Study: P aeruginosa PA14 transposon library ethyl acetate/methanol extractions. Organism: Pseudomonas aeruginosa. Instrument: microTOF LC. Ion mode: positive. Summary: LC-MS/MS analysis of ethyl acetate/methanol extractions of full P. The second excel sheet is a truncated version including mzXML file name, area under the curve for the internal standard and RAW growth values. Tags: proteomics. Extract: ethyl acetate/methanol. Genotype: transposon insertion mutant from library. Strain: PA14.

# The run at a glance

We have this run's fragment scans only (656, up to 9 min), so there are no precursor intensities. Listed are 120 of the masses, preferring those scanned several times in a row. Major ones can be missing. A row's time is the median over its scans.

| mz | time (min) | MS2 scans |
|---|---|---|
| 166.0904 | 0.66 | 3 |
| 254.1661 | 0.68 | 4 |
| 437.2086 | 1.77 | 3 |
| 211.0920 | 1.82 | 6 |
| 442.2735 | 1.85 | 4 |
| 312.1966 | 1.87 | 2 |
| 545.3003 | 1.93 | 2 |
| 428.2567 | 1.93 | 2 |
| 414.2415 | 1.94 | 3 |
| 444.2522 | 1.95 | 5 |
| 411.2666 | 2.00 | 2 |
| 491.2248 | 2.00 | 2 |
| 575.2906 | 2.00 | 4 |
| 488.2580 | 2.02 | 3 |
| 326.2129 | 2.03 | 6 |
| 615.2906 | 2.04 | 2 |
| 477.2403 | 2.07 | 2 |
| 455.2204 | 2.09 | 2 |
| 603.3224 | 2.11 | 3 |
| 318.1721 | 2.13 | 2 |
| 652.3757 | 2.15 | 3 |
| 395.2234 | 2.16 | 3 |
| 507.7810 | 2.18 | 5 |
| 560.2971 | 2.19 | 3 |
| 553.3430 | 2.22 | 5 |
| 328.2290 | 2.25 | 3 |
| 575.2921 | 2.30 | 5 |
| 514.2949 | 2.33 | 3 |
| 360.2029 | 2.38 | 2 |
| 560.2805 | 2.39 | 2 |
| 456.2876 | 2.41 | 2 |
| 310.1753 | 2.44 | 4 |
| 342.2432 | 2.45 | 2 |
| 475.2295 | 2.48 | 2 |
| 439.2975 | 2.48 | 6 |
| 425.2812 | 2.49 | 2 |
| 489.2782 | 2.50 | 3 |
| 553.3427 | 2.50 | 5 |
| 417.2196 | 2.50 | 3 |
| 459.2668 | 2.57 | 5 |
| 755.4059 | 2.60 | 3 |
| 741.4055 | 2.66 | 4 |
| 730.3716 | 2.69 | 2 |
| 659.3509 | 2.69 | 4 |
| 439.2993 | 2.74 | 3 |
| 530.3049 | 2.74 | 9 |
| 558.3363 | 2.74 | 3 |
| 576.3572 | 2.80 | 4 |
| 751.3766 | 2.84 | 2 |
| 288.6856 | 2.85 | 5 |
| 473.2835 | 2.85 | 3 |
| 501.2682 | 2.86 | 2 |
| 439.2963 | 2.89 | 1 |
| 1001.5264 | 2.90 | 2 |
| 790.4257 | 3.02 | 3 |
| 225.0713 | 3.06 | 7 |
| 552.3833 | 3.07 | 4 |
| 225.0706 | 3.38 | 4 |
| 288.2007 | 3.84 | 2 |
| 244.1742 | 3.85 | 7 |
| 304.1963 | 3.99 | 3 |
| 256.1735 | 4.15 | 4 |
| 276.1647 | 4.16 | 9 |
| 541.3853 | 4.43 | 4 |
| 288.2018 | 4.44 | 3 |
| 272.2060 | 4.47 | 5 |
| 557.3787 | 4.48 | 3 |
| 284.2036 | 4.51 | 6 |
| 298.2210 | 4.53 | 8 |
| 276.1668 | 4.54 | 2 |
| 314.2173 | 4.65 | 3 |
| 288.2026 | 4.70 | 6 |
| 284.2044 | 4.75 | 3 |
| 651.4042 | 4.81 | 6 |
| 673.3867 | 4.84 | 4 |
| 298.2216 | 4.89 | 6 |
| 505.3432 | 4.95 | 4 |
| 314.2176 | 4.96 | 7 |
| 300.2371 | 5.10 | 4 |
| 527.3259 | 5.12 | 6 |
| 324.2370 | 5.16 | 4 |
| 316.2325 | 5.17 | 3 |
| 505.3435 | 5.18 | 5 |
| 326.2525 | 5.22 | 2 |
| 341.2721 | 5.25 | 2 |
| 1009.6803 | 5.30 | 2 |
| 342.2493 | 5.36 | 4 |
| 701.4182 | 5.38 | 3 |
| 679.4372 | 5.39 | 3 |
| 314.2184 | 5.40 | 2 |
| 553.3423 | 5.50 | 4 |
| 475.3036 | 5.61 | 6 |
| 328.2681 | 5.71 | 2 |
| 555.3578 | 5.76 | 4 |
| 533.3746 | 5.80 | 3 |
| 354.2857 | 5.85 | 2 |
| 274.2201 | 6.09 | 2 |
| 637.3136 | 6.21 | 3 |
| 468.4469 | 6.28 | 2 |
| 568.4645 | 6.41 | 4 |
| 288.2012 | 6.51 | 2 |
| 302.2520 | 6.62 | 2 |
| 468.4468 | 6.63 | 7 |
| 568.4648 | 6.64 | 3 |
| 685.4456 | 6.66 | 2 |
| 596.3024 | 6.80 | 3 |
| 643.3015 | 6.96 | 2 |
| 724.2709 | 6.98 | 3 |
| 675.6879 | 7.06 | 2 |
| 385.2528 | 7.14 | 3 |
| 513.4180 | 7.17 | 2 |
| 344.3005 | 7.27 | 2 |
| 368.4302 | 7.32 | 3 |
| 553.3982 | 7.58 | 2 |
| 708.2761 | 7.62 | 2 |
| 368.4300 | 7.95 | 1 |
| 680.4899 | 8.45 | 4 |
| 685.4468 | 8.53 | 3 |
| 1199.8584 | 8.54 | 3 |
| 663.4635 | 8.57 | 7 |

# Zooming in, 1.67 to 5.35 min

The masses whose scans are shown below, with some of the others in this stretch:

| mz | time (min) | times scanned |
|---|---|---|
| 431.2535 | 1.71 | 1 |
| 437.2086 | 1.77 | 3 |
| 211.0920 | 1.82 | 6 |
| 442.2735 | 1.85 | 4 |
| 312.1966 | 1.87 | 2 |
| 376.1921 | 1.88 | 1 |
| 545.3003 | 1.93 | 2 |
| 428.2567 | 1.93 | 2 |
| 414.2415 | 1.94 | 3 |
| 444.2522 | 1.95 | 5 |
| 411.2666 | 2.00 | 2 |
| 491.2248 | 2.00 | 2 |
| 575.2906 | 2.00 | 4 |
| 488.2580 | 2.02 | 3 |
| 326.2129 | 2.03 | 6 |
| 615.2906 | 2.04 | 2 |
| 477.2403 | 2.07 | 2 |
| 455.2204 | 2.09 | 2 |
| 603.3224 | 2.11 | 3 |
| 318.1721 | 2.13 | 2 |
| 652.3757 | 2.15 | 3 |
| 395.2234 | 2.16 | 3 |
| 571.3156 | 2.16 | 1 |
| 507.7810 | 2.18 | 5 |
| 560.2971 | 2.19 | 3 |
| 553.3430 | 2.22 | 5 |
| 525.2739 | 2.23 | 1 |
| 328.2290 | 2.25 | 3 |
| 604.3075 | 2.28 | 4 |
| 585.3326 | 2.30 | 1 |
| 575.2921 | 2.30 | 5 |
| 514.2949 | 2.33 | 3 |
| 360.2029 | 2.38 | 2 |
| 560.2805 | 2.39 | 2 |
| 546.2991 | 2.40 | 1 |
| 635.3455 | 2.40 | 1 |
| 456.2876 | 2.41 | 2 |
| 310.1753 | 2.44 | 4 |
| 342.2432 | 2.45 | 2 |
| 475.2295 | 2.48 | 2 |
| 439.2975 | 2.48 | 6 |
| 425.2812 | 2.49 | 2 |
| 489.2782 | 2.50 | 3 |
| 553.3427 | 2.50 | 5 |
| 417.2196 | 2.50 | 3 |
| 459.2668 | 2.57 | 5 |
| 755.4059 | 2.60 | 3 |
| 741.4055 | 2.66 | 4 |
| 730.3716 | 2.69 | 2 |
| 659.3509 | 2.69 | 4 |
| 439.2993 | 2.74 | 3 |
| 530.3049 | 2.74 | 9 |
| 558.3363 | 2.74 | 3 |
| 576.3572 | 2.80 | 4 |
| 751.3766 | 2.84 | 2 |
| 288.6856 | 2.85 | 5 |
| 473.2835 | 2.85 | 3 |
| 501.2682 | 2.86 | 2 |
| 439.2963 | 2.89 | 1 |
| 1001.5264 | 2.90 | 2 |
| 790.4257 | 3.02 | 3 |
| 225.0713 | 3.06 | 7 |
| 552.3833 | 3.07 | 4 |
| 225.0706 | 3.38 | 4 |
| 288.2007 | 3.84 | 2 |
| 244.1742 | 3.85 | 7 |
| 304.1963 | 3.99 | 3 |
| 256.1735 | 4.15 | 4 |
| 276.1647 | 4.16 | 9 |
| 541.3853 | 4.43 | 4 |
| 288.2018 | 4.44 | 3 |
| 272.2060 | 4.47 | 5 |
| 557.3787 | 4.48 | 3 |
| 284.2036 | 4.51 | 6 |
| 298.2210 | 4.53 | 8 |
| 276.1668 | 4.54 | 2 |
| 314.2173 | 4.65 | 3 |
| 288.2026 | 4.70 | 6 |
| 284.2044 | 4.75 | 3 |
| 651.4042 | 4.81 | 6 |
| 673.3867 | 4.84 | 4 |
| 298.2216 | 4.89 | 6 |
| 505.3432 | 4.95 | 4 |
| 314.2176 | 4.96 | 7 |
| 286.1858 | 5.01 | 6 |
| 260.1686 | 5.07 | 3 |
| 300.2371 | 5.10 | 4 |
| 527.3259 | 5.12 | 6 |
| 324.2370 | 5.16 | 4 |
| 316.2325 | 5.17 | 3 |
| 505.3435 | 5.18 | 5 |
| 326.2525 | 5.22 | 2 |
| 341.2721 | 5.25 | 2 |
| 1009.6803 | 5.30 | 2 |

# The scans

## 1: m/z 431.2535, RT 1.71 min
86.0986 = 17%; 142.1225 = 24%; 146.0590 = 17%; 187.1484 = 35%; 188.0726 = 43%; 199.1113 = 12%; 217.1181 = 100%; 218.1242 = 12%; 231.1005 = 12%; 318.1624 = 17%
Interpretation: Ion C19H35N4O7+, likely [M+H]+ of C19H34N4O7; structure open. This scan alone may not settle the call. Estimated probability 0.88.
Assigned peaks:
  m/z 318.1624 C13H24N3O6+
  m/z 231.1005 C14H15O3+
  m/z 217.1181 C9H17N2O4+
  m/z 199.1113 C14H15O+
  m/z 188.0726 C11H10NO2+
  m/z 187.1484 C14H19+
  m/z 146.0590 C9H8NO+
  m/z 142.1225 C8H16NO+

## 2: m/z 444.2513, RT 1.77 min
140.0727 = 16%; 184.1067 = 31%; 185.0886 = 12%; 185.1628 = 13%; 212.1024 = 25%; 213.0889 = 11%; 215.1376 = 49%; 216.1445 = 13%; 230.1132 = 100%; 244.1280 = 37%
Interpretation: Ion C19H34N5O7+, likely [M+H]+ of C19H33N5O7; structure open. Estimated probability 0.88.
Ranked candidates for C19H33N5O7 [M+H]+:
  CC(C)C(NC(=O)C1CCCN1C(=O)C(NC(=O)C(N)CCC(N)=O)C(C)O)C(=O)O (in silico) 0.14
  CC(C)C(NC(=O)C1CCCN1C(=O)C(CCC(N)=O)NC(=O)C(N)C(C)O)C(=O)O (in silico) 0.03
  other 0.83
Assigned peaks:
  m/z 244.1280 C10H18N3O4+
  m/z 230.1132 C9H16N3O4+
  m/z 216.1445 C8H18N5O2+
  m/z 212.1024 C9H14N3O3+
  m/z 184.1067 C8H14N3O2+

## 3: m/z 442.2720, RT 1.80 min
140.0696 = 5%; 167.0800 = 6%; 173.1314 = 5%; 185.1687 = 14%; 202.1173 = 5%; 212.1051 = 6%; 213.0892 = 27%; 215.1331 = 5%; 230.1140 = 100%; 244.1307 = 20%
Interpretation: Ion C20H36N5O6+, likely [M+H]+ of C20H35N5O6; structure open. Estimated probability 0.81.
Ranked candidates for C20H35N5O6 [M+H]+:
  CCC(C)C(N)C(=O)NC(C(=O)N1CCCC1C(=O)NC(CC(N)=O)C(=O)O)C(C)C (in silico) 0.06
  CC(C)CC(N)C(=O)NC(C(=O)N1CCCC1C(=O)NC(CC(N)=O)C(=O)O)C(C)C (in silico) 0.04
  other 0.90
Assigned peaks:
  m/z 244.1307 C10H18N3O4+
  m/z 230.1140 C9H16N3O4+
  m/z 202.1173 C8H16N3O3+
  m/z 173.1314 C13H17+
  m/z 140.0696 C7H10NO2+

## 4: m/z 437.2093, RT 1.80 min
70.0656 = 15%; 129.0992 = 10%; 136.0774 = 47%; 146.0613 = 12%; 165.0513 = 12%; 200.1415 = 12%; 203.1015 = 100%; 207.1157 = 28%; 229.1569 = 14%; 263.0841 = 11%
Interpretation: Ion C20H29N4O7+, likely [M+H]+ of C20H28N4O7; structure open. This scan alone may not settle the call. Estimated probability 0.78.
Ranked candidates for C20H28N4O7 [M+H]+:
  CC(NC(=O)C(N)Cc1ccc(O)cc1)C(=O)N1CCCC1C(=O)NC(CO)C(=O)O (in silico) 0.07
  CC(N)C(=O)NC(Cc1ccc(O)cc1)C(=O)N1CCCC1C(=O)NC(CO)C(=O)O (in silico) 0.05
  other 0.88
Assigned peaks:
  m/z 207.1157 C16H15+
  m/z 203.1015 C8H15N2O4+
  m/z 165.0513 C4H9N2O5+
  m/z 146.0613 C9H8NO+
  m/z 136.0774 C8H10NO+
  m/z 70.0656 C4H8N+

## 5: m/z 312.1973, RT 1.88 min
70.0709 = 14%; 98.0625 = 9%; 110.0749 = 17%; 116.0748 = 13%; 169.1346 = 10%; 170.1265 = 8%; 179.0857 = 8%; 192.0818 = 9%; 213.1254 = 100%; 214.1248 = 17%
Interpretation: Ion formula probably C20H26NO2+. Estimated probability 0.66.
Assigned peaks:
  m/z 214.1248 C14H16NO+ (C6H10O lost)
  m/z 213.1254 C15H17O+ (C5H9NO lost)
  m/z 179.0857 C14H11+

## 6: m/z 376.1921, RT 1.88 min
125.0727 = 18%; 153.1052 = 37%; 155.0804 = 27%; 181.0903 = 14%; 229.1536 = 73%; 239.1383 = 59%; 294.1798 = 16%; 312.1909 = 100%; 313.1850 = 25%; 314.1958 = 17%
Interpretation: Ion formula probably C16H30N3O5S+. This spectrum alone may not be enough to confirm it. Estimated probability 0.54.
Assigned peaks:
  m/z 312.1909 C15H26N3O4+ (CH4OS lost)
  m/z 294.1798 C15H24N3O3+
  m/z 239.1383 C12H19N2O3+
  m/z 229.1536 C11H21N2O3+
  m/z 181.0903 C7H17O3S+
  m/z 155.0804 C7H11N2O2+
  m/z 125.0727 C6H9N2O+

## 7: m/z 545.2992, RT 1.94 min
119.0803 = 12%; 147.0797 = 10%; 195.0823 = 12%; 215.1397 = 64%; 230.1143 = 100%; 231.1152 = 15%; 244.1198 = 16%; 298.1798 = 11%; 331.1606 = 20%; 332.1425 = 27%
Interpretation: Ion formula probably C23H41N6O9+. This scan alone may not settle the call. Estimated probability 0.58.
Ranked candidates for C23H40N6O9 [M+H]+:
  CC(C)C(NC(=O)C1CCCN1C(=O)C(NC(=O)C(CCC(N)=O)NC(=O)C(N)C(C)O)C(C)O)C(=O)O (in silico) 0.10
  other 0.90
Assigned peaks:
  m/z 298.1798 C19H24NO2+
  m/z 230.1143 C9H16N3O4+
  m/z 215.1397 C10H19N2O3+
  m/z 147.0797 C10H11O+

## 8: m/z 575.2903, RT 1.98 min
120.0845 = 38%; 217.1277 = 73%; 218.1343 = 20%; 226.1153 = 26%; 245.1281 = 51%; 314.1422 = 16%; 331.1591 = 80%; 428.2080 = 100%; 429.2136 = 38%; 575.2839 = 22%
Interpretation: Tentatively NC(=O)CCC(NC(=O)C1CCCN1C(=O)C1CCCN1C(=O)C(N)Cc1ccccc1)C(=O)NC(CO)C(=O)O or a related isomer (C27H38N6O8, [M+H]+). This scan alone may not settle the call. Estimated probability 0.51.
Assigned peaks:
  m/z 575.2839 precursor
  m/z 245.1281 C14H17N2O2+
  m/z 226.1153 C5H16N5O5+
  m/z 217.1277 C8H17N4O3+

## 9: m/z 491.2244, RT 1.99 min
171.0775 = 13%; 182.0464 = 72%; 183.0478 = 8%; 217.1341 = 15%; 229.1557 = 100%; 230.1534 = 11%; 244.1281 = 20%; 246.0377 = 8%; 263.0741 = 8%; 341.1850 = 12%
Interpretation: Ion formula probably C20H35N4O8S+. Estimated probability 0.64.
Assigned peaks:
  m/z 244.1281 C10H18N3O4+
  m/z 230.1534 C15H20NO+
  m/z 229.1557 C11H21N2O3+
  m/z 217.1341 C13H17N2O+
  m/z 171.0775 C7H11N2O3+

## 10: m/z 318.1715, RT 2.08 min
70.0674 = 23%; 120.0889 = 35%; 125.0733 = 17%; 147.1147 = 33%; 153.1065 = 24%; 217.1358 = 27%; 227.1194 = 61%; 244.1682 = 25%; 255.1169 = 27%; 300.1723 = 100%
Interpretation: Ion formula probably C18H24NO4+. This scan alone may not settle the call. Some main peaks are unassigned, so the spectrum may be mixed.

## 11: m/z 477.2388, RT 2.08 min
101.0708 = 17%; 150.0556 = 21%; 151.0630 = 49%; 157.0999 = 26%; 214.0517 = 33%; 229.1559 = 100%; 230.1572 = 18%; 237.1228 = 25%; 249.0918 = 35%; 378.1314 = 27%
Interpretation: Ion C20H37N4O7S+, likely [M+H]+ of C20H36N4O7S; structure open. This scan alone may not settle the call. Estimated probability 0.86.
Ranked candidates for C20H36N4O7S [M+H]+:
  CCC(C)C(NC(=O)C1CCCN1C(=O)C(CCS(C)=O)NC(=O)C(N)C(C)O)C(=O)O (in silico) 0.07
  CC(C)CC(NC(=O)C1CCCN1C(=O)C(CCS(C)=O)NC(=O)C(N)C(C)O)C(=O)O (in silico) 0.03
  other 0.90
Assigned peaks:
  m/z 378.1314 C14H24N3O7S+ (C6H13N lost)
  m/z 237.1228 C12H17N2O3+
  m/z 229.1559 C11H21N2O3+
  m/z 157.0999 C12H13+
  m/z 150.0556 C8H8NO2+
  m/z 101.0708 C4H9N2O+

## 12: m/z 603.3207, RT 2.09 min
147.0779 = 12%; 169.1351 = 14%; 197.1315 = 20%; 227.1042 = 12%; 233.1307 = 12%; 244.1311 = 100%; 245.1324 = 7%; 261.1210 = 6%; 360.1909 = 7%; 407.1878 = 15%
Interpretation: Likely CC(C)C(N)C(=O)N1CCCC1C(=O)NC(Cc1ccc(O)cc1)C(=O)N1CCCC1C(=O)NC(CCC(N)=O)C(=O)O or a close isomer (C29H42N6O8, [M+H]+). Estimated probability 0.73. Likely class: Polypeptides. This scan alone may not settle the call.
Assigned peaks:
  m/z 197.1315 C15H17+
  m/z 169.1351 C9H17N2O+
  m/z 147.0779 C5H11N2O3+

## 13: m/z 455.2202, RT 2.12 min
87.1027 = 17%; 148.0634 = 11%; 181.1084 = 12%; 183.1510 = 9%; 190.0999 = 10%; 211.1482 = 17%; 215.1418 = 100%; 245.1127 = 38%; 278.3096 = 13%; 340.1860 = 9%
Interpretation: Ion C20H31N4O8+, likely [M+H]+ of C20H30N4O8; structure open. This scan alone may not settle the call. Estimated probability 0.81.
Ranked candidates for C20H30N4O8 [M+H]+:
  CC(C)C(NC(=O)C1CCCN1C(=O)C(CCC(=O)O)NC(=O)C1CCC(=O)N1)C(=O)O (in silico) 0.13
  other 0.87
Assigned peaks:
  m/z 340.1860 C16H26N3O5+
  m/z 245.1127 C10H17N2O5+
  m/z 215.1418 C15H19O+
  m/z 211.1482 C16H19+
  m/z 183.1510 C10H19N2O+

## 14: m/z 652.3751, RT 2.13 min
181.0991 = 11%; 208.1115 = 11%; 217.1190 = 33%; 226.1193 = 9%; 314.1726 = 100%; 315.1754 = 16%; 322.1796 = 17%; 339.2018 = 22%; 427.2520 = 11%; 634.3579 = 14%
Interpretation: Ion C30H50N7O9+, likely [M+H]+ of C30H49N7O9; structure open. Estimated probability 0.88. Likely class: Polypeptides.
Ranked candidates for C30H49N7O9 [M+H]+:
  CC(C)CC(NC(=O)C1CCCN1C(=O)C(N)CCC(N)=O)C(=O)N1CCCC1C(=O)N1CCCC1C(=O)NC(C(=O)O)C(C)O (in silico) 0.13
  other 0.87
Assigned peaks:
  m/z 634.3579 C30H48N7O8+ (H2O lost)
  m/z 226.1193 C10H16N3O3+
  m/z 208.1115 C15H14N+

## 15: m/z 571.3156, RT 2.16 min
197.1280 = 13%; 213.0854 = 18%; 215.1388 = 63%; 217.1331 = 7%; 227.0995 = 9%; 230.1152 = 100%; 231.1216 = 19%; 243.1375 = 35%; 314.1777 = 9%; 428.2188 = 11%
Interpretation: Ion C25H43N6O9+, likely [M+H]+ of C25H42N6O9; structure open. This scan alone may not settle the call. Estimated probability 0.75.
Ranked candidates for C25H42N6O9 [M+H]+:
  CCC(C)C(NC(=O)C(N)CCC(=O)O)C(=O)NC(C(=O)N1CCCC1C(=O)NC(CC(N)=O)C(=O)O)C(C)C 0.13
  other 0.87
Assigned peaks:
  m/z 227.0995 C5H15N4O6+
  m/z 217.1331 C13H17N2O+
  m/z 215.1388 C10H19N2O3+
  m/z 197.1280 C10H17N2O2+

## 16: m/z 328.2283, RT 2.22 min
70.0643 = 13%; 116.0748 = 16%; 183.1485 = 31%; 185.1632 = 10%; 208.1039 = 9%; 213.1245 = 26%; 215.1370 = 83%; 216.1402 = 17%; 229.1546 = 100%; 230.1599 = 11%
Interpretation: Ion formula probably C21H30NO2+. This spectrum alone may not be enough to confirm it. Some main peaks are unassigned, so the spectrum may be mixed.

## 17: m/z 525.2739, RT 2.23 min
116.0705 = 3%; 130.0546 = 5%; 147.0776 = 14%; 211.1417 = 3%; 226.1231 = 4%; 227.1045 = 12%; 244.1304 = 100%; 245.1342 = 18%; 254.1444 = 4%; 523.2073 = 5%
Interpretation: Ion C23H37N6O8+, likely [M+H]+ of C23H36N6O8; structure open. This scan alone may not settle the call. Estimated probability 0.75.
Assigned peaks:
  m/z 147.0776 C5H11N2O3+

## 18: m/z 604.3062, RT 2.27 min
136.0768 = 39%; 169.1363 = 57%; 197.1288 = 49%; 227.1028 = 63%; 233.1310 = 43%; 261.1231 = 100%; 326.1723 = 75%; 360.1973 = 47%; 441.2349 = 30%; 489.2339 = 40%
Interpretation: Tentatively beta-casochemotide-1, CC(C)C(NC(=O)C1CCCN1C(=O)C(N)Cc1ccc(O)cc1)C(=O)NC(CCC(=O)O)C(=O)N1CCCC1C(=O)O or a related isomer (C29H41N5O9, [M+H]+). This scan alone may not settle the call. Estimated probability 0.51.
Ranked candidates for C29H41N5O9 [M+H]+:
  beta-casochemotide-1, CC(C)C(NC(=O)C1CCCN1C(=O)C(N)Cc1ccc(O)cc1)C(=O)NC(CCC(=O)O)C(=O)N1CCCC1C(=O)O 0.37
  other 0.63
Assigned peaks:
  m/z 489.2339 C24H33N4O7+
  m/z 261.1231 C14H17N2O3+
  m/z 227.1028 C10H15N2O4+
  m/z 197.1288 C10H17N2O2+
  m/z 136.0768 C8H10NO+

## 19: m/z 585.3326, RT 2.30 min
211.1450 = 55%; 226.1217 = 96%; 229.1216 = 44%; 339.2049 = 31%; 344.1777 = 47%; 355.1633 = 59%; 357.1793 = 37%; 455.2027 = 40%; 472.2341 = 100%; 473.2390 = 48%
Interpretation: Ion C26H45N6O9+, likely [M+H]+ of C26H44N6O9; structure open. This scan alone may not settle the call. Estimated probability 0.76.
Assigned peaks:
  m/z 472.2341 C21H34N3O9+
  m/z 455.2027 C21H31N2O9+
  m/z 357.1793 C15H25N4O6+
  m/z 355.1633 C15H23N4O6+
  m/z 226.1217 C15H16NO+
  m/z 211.1450 C11H19N2O2+

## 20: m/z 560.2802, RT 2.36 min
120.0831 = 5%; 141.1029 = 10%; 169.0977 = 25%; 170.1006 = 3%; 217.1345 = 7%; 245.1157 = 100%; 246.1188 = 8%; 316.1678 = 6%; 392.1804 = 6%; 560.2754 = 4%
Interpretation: Likely CC(N)C(=O)N1CCCC1C(=O)NC(Cc1ccccc1)C(=O)N1CCCC1C(=O)NC(CCC(=O)O)C(=O)O or a close isomer (C27H37N5O8, [M+H]+). Estimated probability 0.76.
Assigned peaks:
  m/z 560.2754 precursor
  m/z 217.1345 C13H17N2O+
  m/z 169.0977 C8H13N2O2+
  m/z 141.1029 C7H13N2O+

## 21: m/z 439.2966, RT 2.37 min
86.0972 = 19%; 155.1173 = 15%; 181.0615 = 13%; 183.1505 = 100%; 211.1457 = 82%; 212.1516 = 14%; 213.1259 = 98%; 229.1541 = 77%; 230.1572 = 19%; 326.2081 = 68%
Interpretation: Ion C22H39N4O5+, likely [M+H]+ of C22H38N4O5; structure open. This scan alone may not settle the call. Estimated probability 0.81.
Ranked candidates for C22H38N4O5 [M+H]+:
  CCC(C)C(N)C(=O)N1CCCC1C(=O)NC(CC(C)C)C(=O)N1CCCC1C(=O)O (in silico) 0.06
  CC(C)CC(N)C(=O)N1CCCC1C(=O)NC(CC(C)C)C(=O)N1CCCC1C(=O)O (in silico) 0.05
  CCC(C)C(NC(=O)C1CCCN1C(=O)C(N)CC(C)C)C(=O)N1CCCC1C(=O)O (in silico) 0.03
  other 0.86
Assigned peaks:
  m/z 229.1541 C11H21N2O3+
  m/z 183.1505 C10H19N2O+
  m/z 181.0615 C8H9N2O3+
  m/z 155.1173 C8H15N2O+
  m/z 86.0972 C5H12N+

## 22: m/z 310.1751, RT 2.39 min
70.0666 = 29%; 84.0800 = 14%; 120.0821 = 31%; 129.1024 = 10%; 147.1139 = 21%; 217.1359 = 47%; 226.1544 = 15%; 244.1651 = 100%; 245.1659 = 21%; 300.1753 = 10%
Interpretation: Ion formula probably C15H24N3O4+. This spectrum alone may not be enough to confirm it. Estimated probability 0.65.
Ranked candidates for C15H23N3O4 [M+H]+:
  Pro-Pro-Pro, O=C(O)C1CCCN1C(=O)C1CCCN1C(=O)C1CCCN1 0.41
  other 0.59
Assigned peaks:
  m/z 244.1651 C11H22N3O3+ (C4H2O lost)
  m/z 226.1544 C11H20N3O2+ (C4H4O2 lost)
  m/z 217.1359 C13H17N2O+ (C2H7NO3 lost)
  m/z 147.1139 C6H15N2O2+
  m/z 129.1024 C6H13N2O+
  m/z 120.0821 C8H10N+
  m/z 84.0800 C5H10N+
  m/z 70.0666 C4H8N+

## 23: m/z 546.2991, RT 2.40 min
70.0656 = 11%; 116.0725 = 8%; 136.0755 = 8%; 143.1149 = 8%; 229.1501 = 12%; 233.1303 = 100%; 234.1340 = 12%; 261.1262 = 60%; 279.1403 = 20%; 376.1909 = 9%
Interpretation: Ion C27H40N5O7+, likely [M+H]+ of C27H39N5O7; structure open. This scan alone may not settle the call. Estimated probability 0.77.
Ranked candidates for C27H39N5O7 [M+H]+:
  CC(N)C(=O)NC(C(=O)N1CCCC1C(=O)NC(Cc1ccc(O)cc1)C(=O)N1CCCC1C(=O)O)C(C)C 0.45
  other 0.55
Assigned peaks:
  m/z 279.1403 C19H19O2+
  m/z 136.0755 C8H10NO+
  m/z 70.0656 C4H8N+

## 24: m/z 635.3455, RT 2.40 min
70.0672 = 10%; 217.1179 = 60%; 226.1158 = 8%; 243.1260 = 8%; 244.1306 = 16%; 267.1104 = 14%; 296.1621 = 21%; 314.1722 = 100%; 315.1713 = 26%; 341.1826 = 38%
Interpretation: Ion formula probably C30H47N6O9+. This scan alone may not settle the call. Estimated probability 0.72.
Assigned peaks:
  m/z 243.1260 C13H15N4O+
  m/z 226.1158 C5H16N5O5+

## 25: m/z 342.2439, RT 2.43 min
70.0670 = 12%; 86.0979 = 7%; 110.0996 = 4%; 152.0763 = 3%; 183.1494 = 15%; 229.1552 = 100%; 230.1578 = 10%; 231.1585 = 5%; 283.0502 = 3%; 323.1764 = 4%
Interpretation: Ion formula probably C22H32NO2+. This scan alone may not settle the call. Some main peaks are unassigned, so the spectrum may be mixed.

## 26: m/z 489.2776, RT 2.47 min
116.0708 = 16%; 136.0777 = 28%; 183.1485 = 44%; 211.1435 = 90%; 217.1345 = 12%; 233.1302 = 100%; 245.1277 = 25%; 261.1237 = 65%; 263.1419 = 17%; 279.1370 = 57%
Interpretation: Ion formula probably C25H37N4O6+. This scan alone may not settle the call. Estimated probability 0.65.
Ranked candidates for C25H36N4O6 [M+H]+:
  CC(C)CC(N)C(=O)N1CCCC1C(=O)NC(Cc1ccc(O)cc1)C(=O)N1CCCC1C(=O)O 0.21
  CCC(C)C(N)C(=O)N1CCCC1C(=O)NC(Cc1ccc(O)cc1)C(=O)N1CCCC1C(=O)O (in silico) 0.03
  other 0.76
Assigned peaks:
  m/z 261.1237 C14H17N2O3+
  m/z 245.1277 C14H17N2O2+
  m/z 217.1345 C13H17N2O+
  m/z 211.1435 C11H19N2O2+
  m/z 183.1485 C10H19N2O+
  m/z 116.0708 C5H10NO2+

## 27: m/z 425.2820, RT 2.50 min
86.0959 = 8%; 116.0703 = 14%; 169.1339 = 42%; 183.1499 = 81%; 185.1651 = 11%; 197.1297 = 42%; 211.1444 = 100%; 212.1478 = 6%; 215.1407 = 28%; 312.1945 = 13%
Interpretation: Ion C21H37N4O5+, likely [M+H]+ of C21H36N4O5; structure open. This scan alone may not settle the call. Estimated probability 0.87.
Ranked candidates for C21H36N4O5 [M+H]+:
  CC(C)CC(N)C(=O)N1CCCC1C(=O)NC(C(=O)N1CCCC1C(=O)O)C(C)C (in silico) 0.12
  CCC(C)C(N)C(=O)N1CCCC1C(=O)NC(C(=O)N1CCCC1C(=O)O)C(C)C (in silico) 0.04
  other 0.84
Assigned peaks:
  m/z 211.1444 C11H19N2O2+
  m/z 197.1297 C10H17N2O2+
  m/z 185.1651 C10H21N2O+
  m/z 183.1499 C10H19N2O+
  m/z 169.1339 C9H17N2O+
  m/z 116.0703 C5H10NO2+
  m/z 86.0959 C5H12N+

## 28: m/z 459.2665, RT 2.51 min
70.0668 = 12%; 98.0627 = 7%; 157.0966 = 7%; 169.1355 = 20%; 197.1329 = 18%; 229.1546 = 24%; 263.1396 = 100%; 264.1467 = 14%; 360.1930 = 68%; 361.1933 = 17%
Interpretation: Ion formula probably C24H35N4O5+. This scan alone may not settle the call. Estimated probability 0.76.
Ranked candidates for C24H34N4O5 [M+H]+:
  CC(C)C(N)C(=O)N1CCCC1C(=O)N1CCCC1C(=O)NC(Cc1ccccc1)C(=O)O (in silico) 0.08
  CC(C)C(NC(=O)C1CCCN1)C(=O)N1CCCC1C(=O)NC(Cc1ccccc1)C(=O)O (in silico) 0.04
  CC(C)C(N)C(=O)N1CCCC1C(=O)NC(Cc1ccccc1)C(=O)N1CCCC1C(=O)O (in silico) 0.03
  other 0.85
Assigned peaks:
  m/z 361.1933 C23H25N2O2+
  m/z 360.1930 C19H26N3O4+ (C5H9NO lost)
  m/z 263.1396 C14H19N2O3+
  m/z 229.1546 C11H21N2O3+
  m/z 197.1329 C15H17+
  m/z 169.1355 C9H17N2O+
  m/z 157.0966 C7H13N2O2+
  m/z 70.0668 C4H8N+

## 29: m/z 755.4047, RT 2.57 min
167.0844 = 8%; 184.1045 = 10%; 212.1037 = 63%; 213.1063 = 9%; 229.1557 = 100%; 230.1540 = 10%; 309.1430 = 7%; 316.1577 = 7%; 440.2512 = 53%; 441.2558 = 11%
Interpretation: Ion C33H55N8O12+, likely [M+H]+ of C33H54N8O12; structure open. Estimated probability 0.88.
Assigned peaks:
  m/z 230.1540 C15H20NO+
  m/z 229.1557 C11H21N2O3+
  m/z 212.1037 C9H14N3O3+
  m/z 167.0844 C13H11+

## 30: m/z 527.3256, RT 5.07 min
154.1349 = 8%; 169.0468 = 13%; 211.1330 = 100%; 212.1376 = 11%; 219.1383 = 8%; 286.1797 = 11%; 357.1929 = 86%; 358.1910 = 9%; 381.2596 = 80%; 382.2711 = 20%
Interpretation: Likely Rha-C10-C10, CCCCCCCC(CC(=O)O)OC(=O)CC(CCCCCCC)OC1OC(C)C(O)C(O)C1O or a close isomer (C26H48O9, [M+Na]+). Estimated probability 0.78. Likely class: Fatty Acyls.
Assigned peaks:
  m/z 381.2596 C20H38NaO5+
  m/z 357.1929 C18H29O7+
  m/z 219.1383 C14H19O2+
  m/z 211.1330 C12H19O3+
  m/z 169.0468 C6H10NaO4+

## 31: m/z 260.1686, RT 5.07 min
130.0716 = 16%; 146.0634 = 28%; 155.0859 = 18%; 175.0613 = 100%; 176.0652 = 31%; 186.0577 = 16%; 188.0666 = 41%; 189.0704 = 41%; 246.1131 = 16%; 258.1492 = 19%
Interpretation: Probably not a sample metabolite as such: calcium adduct ion, CaC15H26N+. This scan alone may not settle the call. Estimated probability 0.68.

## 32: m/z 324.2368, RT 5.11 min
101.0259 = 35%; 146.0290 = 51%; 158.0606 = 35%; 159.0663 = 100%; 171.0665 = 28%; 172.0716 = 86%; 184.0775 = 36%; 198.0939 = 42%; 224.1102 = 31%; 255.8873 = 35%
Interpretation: Ion formula probably C22H30NO+. This scan alone may not settle the call.

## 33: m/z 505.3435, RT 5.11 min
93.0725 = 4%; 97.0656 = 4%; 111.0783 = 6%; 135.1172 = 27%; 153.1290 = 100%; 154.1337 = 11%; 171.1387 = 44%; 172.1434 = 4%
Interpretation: Elutes with scan 30, and together they fit one molecule, C26H48O9, as [M+Na]+ there and [M+H]+ here. Likely Rha-C10-C10, CCCCCCCC(CC(=O)O)OC(=O)CC(CCCCCCC)OC1OC(C)C(O)C(O)C1O or a close isomer (C26H48O9, [M+H]+). Estimated probability 0.79.
Assigned peaks:
  m/z 171.1387 C10H19O2+
  m/z 153.1290 C10H17O+
  m/z 135.1172 C10H15+

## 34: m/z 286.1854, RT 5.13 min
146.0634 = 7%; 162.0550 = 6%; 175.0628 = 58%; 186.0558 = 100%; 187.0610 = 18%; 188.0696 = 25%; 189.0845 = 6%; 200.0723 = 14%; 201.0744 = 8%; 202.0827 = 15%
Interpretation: Probably not a sample metabolite as such: calcium adduct ion, CaC15H29NNa+. Estimated probability 0.79.

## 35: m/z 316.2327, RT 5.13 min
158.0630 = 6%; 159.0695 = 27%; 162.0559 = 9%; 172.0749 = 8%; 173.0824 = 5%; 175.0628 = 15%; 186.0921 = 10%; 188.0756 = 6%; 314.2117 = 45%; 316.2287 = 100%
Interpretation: Ion C20H30NO2+, likely [M+H]+ of C20H29NO2; structure open. Estimated probability 0.96.
Ranked candidates for C20H29NO2 [M+H]+:
  1-hydroxy-2-undecylquinolin-4-one, CCCCCCCCCCCc1cc(=O)c2ccccc2n1O 0.46
  3-hydroxy-2-undecyl-1H-quinolin-4-one, CCCCCCCCCCCc1[nH]c2ccccc2c(=O)c1O 0.06
  2-decyl-1-hydroxy-3-methylquinolin-4-one, CCCCCCCCCCc1c(C)c(=O)c2ccccc2n1O 0.04
  other 0.44
Assigned peaks:
  m/z 316.2287 precursor
  m/z 186.0921 C12H12NO+
  m/z 172.0749 C11H10NO+
  m/z 162.0559 C9H8NO2+

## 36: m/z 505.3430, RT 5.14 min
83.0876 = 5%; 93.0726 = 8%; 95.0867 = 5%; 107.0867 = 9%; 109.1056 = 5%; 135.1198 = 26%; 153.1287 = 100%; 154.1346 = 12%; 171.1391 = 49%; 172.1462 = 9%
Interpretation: Comes out with scan 30, and together they fit one molecule, C26H48O9, as [M+Na]+ there and [M+H]+ here. Likely Rha-C10-C10, CCCCCCCC(CC(=O)O)OC(=O)CC(CCCCCCC)OC1OC(C)C(O)C(O)C1O or a close isomer (C26H48O9, [M+H]+). Estimated probability 0.79. Likely class: Fatty Acyls.
Assigned peaks:
  m/z 171.1391 C10H19O2+
  m/z 153.1287 C10H17O+
  m/z 107.0867 C8H11+
  m/z 95.0867 C7H11+

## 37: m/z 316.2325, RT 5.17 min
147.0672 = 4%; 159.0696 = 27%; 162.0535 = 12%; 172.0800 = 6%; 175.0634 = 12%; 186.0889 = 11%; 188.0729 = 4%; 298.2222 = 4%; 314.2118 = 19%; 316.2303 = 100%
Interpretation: Ion formula probably C20H30NO2+. Estimated probability 0.77.
Assigned peaks:
  m/z 316.2303 precursor
  m/z 162.0535 C9H8NO2+

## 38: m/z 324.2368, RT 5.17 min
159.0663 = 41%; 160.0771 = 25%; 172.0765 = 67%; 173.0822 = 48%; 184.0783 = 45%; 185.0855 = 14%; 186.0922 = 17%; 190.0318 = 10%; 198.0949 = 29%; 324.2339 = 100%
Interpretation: Ion formula probably C22H30NO+. Estimated probability 0.75.
Assigned peaks:
  m/z 324.2339 precursor
  m/z 186.0922 C12H12NO+
  m/z 172.0765 C11H10NO+
  m/z 160.0771 C10H10NO+

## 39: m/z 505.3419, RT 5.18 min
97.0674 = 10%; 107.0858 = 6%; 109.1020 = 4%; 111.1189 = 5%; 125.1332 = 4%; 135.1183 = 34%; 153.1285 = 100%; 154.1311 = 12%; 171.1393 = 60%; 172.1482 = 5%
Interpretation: Comes out with scan 30, and together they fit one molecule, C26H48O9, as [M+Na]+ there and [M+H]+ here. Likely Rha-C10-C10, CCCCCCCC(CC(=O)O)OC(=O)CC(CCCCCCC)OC1OC(C)C(O)C(O)C1O or a close isomer (C26H48O9, [M+H]+). Estimated probability 0.79.
Assigned peaks:
  m/z 171.1393 C10H19O2+
  m/z 153.1285 C10H17O+
  m/z 135.1183 C10H15+
  m/z 109.1020 C8H13+
  m/z 107.0858 C8H11+

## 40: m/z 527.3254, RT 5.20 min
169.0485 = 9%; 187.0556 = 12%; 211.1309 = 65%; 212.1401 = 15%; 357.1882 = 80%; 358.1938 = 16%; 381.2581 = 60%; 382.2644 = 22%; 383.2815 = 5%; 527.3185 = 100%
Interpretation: Likely Rha-C10-C10, CCCCCCCC(CC(=O)O)OC(=O)CC(CCCCCCC)OC1OC(C)C(O)C(O)C1O or a close isomer (C26H48O9, [M+Na]+). Estimated probability 0.78.
Assigned peaks:
  m/z 527.3185 precursor
  m/z 383.2815 C22H39O5+
  m/z 381.2581 C20H38NaO5+

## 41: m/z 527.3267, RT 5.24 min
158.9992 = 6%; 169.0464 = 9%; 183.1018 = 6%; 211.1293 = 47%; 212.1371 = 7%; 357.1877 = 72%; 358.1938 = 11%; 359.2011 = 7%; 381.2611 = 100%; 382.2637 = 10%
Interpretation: Likely Rha-C10-C10, CCCCCCCC(CC(=O)O)OC(=O)CC(CCCCCCC)OC1OC(C)C(O)C(O)C1O or a close isomer (C26H48O9, [M+Na]+). Estimated probability 0.78.
Assigned peaks:
  m/z 381.2611 C20H38NaO5+
  m/z 359.2011 C16H32NaO7+
  m/z 211.1293 C10H20NaO3+
  m/z 183.1018 C10H15O3+
  m/z 169.0464 C6H10NaO4+

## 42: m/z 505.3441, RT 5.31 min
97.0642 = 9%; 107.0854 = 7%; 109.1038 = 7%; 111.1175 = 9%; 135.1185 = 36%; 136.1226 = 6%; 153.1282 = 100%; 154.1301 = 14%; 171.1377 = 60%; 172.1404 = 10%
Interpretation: This mass peaks at the same time as that of scan 30, and the two masses fit one molecule, C26H48O9, as [M+Na]+ there and [M+H]+ here. Likely Rha-C10-C10, CCCCCCCC(CC(=O)O)OC(=O)CC(CCCCCCC)OC1OC(C)C(O)C(O)C1O or a close isomer (C26H48O9, [M+H]+). Estimated probability 0.79.
Assigned peaks:
  m/z 171.1377 C10H19O2+
  m/z 153.1282 C10H17O+
  m/z 135.1185 C10H15+
  m/z 111.1175 C8H15+
  m/z 107.0854 C8H11+
  m/z 97.0642 C6H9O+

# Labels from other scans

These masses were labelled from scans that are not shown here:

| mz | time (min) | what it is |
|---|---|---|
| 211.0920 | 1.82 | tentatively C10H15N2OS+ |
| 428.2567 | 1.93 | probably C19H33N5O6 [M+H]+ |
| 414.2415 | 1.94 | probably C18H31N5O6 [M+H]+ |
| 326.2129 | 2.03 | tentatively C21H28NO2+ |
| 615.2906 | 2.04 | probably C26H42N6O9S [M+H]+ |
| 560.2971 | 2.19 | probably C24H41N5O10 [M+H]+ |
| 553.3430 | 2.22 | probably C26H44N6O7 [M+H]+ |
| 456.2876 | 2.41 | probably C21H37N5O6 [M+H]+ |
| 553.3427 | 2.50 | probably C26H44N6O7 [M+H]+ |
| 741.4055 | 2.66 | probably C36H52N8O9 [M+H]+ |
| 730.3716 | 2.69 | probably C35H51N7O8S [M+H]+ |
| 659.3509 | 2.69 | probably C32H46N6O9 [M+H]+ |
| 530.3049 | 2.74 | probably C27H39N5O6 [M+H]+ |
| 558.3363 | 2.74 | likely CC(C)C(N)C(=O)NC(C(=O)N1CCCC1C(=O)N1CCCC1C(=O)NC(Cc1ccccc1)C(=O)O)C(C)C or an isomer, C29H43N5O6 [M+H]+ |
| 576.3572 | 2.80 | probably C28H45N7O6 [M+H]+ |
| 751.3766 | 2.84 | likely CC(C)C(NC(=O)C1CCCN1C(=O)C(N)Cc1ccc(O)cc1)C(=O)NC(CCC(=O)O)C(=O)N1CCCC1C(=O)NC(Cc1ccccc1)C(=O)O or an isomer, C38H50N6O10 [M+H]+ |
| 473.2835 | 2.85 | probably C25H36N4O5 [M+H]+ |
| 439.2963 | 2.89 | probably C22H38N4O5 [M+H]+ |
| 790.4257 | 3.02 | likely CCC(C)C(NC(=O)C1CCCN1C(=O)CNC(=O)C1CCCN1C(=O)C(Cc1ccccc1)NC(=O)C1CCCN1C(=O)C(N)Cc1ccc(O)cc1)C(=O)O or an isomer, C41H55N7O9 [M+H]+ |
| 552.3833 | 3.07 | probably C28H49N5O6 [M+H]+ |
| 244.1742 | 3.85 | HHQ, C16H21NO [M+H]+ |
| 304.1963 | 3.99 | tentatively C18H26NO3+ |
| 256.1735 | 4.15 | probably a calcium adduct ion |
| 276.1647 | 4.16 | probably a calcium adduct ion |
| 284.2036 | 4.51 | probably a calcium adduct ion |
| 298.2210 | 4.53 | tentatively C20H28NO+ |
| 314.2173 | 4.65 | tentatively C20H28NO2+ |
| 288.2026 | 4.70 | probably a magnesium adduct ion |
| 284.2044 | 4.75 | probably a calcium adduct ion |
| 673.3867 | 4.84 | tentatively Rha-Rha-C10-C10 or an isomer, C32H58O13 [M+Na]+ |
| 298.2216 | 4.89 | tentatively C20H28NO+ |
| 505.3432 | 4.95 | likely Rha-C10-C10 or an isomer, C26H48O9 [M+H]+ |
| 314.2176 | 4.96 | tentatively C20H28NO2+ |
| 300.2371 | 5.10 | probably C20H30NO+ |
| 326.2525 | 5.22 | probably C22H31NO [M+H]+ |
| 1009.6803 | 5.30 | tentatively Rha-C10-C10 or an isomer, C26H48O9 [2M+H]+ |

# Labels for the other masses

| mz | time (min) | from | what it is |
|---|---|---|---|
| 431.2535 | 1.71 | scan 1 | probably C19H34N4O7 [M+H]+ |
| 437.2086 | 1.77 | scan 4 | probably C20H28N4O7 [M+H]+ |
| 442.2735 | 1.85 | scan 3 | probably C20H35N5O6 [M+H]+ |
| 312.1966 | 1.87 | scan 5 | tentatively C20H26NO2+ |
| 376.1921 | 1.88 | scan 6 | tentatively C16H30N3O5S+ |
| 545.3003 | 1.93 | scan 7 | tentatively C23H41N6O9+ |
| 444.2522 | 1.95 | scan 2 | probably C19H33N5O7 [M+H]+ |
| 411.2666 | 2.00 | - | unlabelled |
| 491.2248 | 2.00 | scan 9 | tentatively C20H35N4O8S+ |
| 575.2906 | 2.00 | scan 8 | tentatively NC(=O)CCC(NC(=O)C1CCCN1C(=O)C1CCCN1C(=O)C(N)Cc1ccccc1)C(=O)NC(CO)C(=O)O or an isomer, C27H38N6O8 [M+H]+ |
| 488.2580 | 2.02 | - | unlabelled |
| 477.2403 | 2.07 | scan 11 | probably C20H36N4O7S [M+H]+ |
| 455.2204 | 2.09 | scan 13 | probably C20H30N4O8 [M+H]+ |
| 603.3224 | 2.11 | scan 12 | likely CC(C)C(N)C(=O)N1CCCC1C(=O)NC(Cc1ccc(O)cc1)C(=O)N1CCCC1C(=O)NC(CCC(N)=O)C(=O)O or an isomer, C29H42N6O8 [M+H]+ |
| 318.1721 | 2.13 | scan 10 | tentatively C18H24NO4+ (the spectrum may be mixed) |
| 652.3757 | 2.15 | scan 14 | probably C30H49N7O9 [M+H]+ |
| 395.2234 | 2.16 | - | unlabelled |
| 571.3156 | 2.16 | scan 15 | probably C25H42N6O9 [M+H]+ |
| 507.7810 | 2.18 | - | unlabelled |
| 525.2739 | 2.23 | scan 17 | probably C23H36N6O8 [M+H]+ |
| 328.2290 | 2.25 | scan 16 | tentatively C21H30NO2+ (the spectrum may be mixed) |
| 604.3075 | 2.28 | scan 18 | tentatively beta-casochemotide-1 or an isomer, C29H41N5O9 [M+H]+ |
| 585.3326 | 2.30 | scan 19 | probably C26H44N6O9 [M+H]+ |
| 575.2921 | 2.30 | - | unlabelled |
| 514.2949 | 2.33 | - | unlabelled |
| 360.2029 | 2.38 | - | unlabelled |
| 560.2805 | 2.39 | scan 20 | likely CC(N)C(=O)N1CCCC1C(=O)NC(Cc1ccccc1)C(=O)N1CCCC1C(=O)NC(CCC(=O)O)C(=O)O or an isomer, C27H37N5O8 [M+H]+ |
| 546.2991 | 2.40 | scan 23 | probably C27H39N5O7 [M+H]+ |
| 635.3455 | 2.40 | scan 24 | tentatively C30H47N6O9+ |
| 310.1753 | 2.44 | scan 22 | tentatively C15H24N3O4+ |
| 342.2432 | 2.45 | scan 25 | tentatively C22H32NO2+ (the spectrum may be mixed) |
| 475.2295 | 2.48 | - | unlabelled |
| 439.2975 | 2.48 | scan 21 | probably C22H38N4O5 [M+H]+ |
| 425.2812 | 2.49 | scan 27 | probably C21H36N4O5 [M+H]+ |
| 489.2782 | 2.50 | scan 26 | tentatively C25H37N4O6+ |
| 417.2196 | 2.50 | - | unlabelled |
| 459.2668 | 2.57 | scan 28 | tentatively C24H35N4O5+ |
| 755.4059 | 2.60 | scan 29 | probably C33H54N8O12 [M+H]+ |
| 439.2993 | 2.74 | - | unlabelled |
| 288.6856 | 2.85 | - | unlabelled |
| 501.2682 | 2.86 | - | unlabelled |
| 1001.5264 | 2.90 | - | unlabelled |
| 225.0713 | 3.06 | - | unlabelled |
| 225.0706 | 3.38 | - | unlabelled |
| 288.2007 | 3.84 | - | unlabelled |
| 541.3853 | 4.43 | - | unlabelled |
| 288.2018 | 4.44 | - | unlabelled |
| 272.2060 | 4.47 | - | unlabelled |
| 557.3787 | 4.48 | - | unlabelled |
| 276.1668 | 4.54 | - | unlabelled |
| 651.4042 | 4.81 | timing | probably [M+H]+ of the molecule that gives 673.3867 (tentatively Rha-Rha-C10-C10 or an isomer) |
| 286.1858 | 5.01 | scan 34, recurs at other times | probably a calcium adduct ion (perhaps background, or a peak's tail) |
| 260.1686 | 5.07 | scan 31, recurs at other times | probably a calcium adduct ion (perhaps background, or a peak's tail) |
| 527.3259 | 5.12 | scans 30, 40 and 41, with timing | probably [M+Na]+ of the molecule that gives 505.3435 (likely Rha-C10-C10 or an isomer) |
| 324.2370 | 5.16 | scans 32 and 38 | tentatively C22H30NO+ |
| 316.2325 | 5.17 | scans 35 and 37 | probably C20H29NO2 [M+H]+ |
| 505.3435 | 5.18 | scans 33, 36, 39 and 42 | likely Rha-C10-C10 or an isomer, C26H48O9 [M+H]+ |
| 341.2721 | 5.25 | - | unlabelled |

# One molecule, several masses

- At 4.84 min, 2 masses probably come from one molecule, tentatively Rha-Rha-C10-C10 or an isomer (C32H58O13): 673.3867 [M+Na]+ and 651.4042 [M+H]+.
- At 5.18 min, 2 masses probably come from one molecule, likely Rha-C10-C10 or an isomer (C26H48O9): 505.3435 [M+H]+ and 527.3259 [M+Na]+.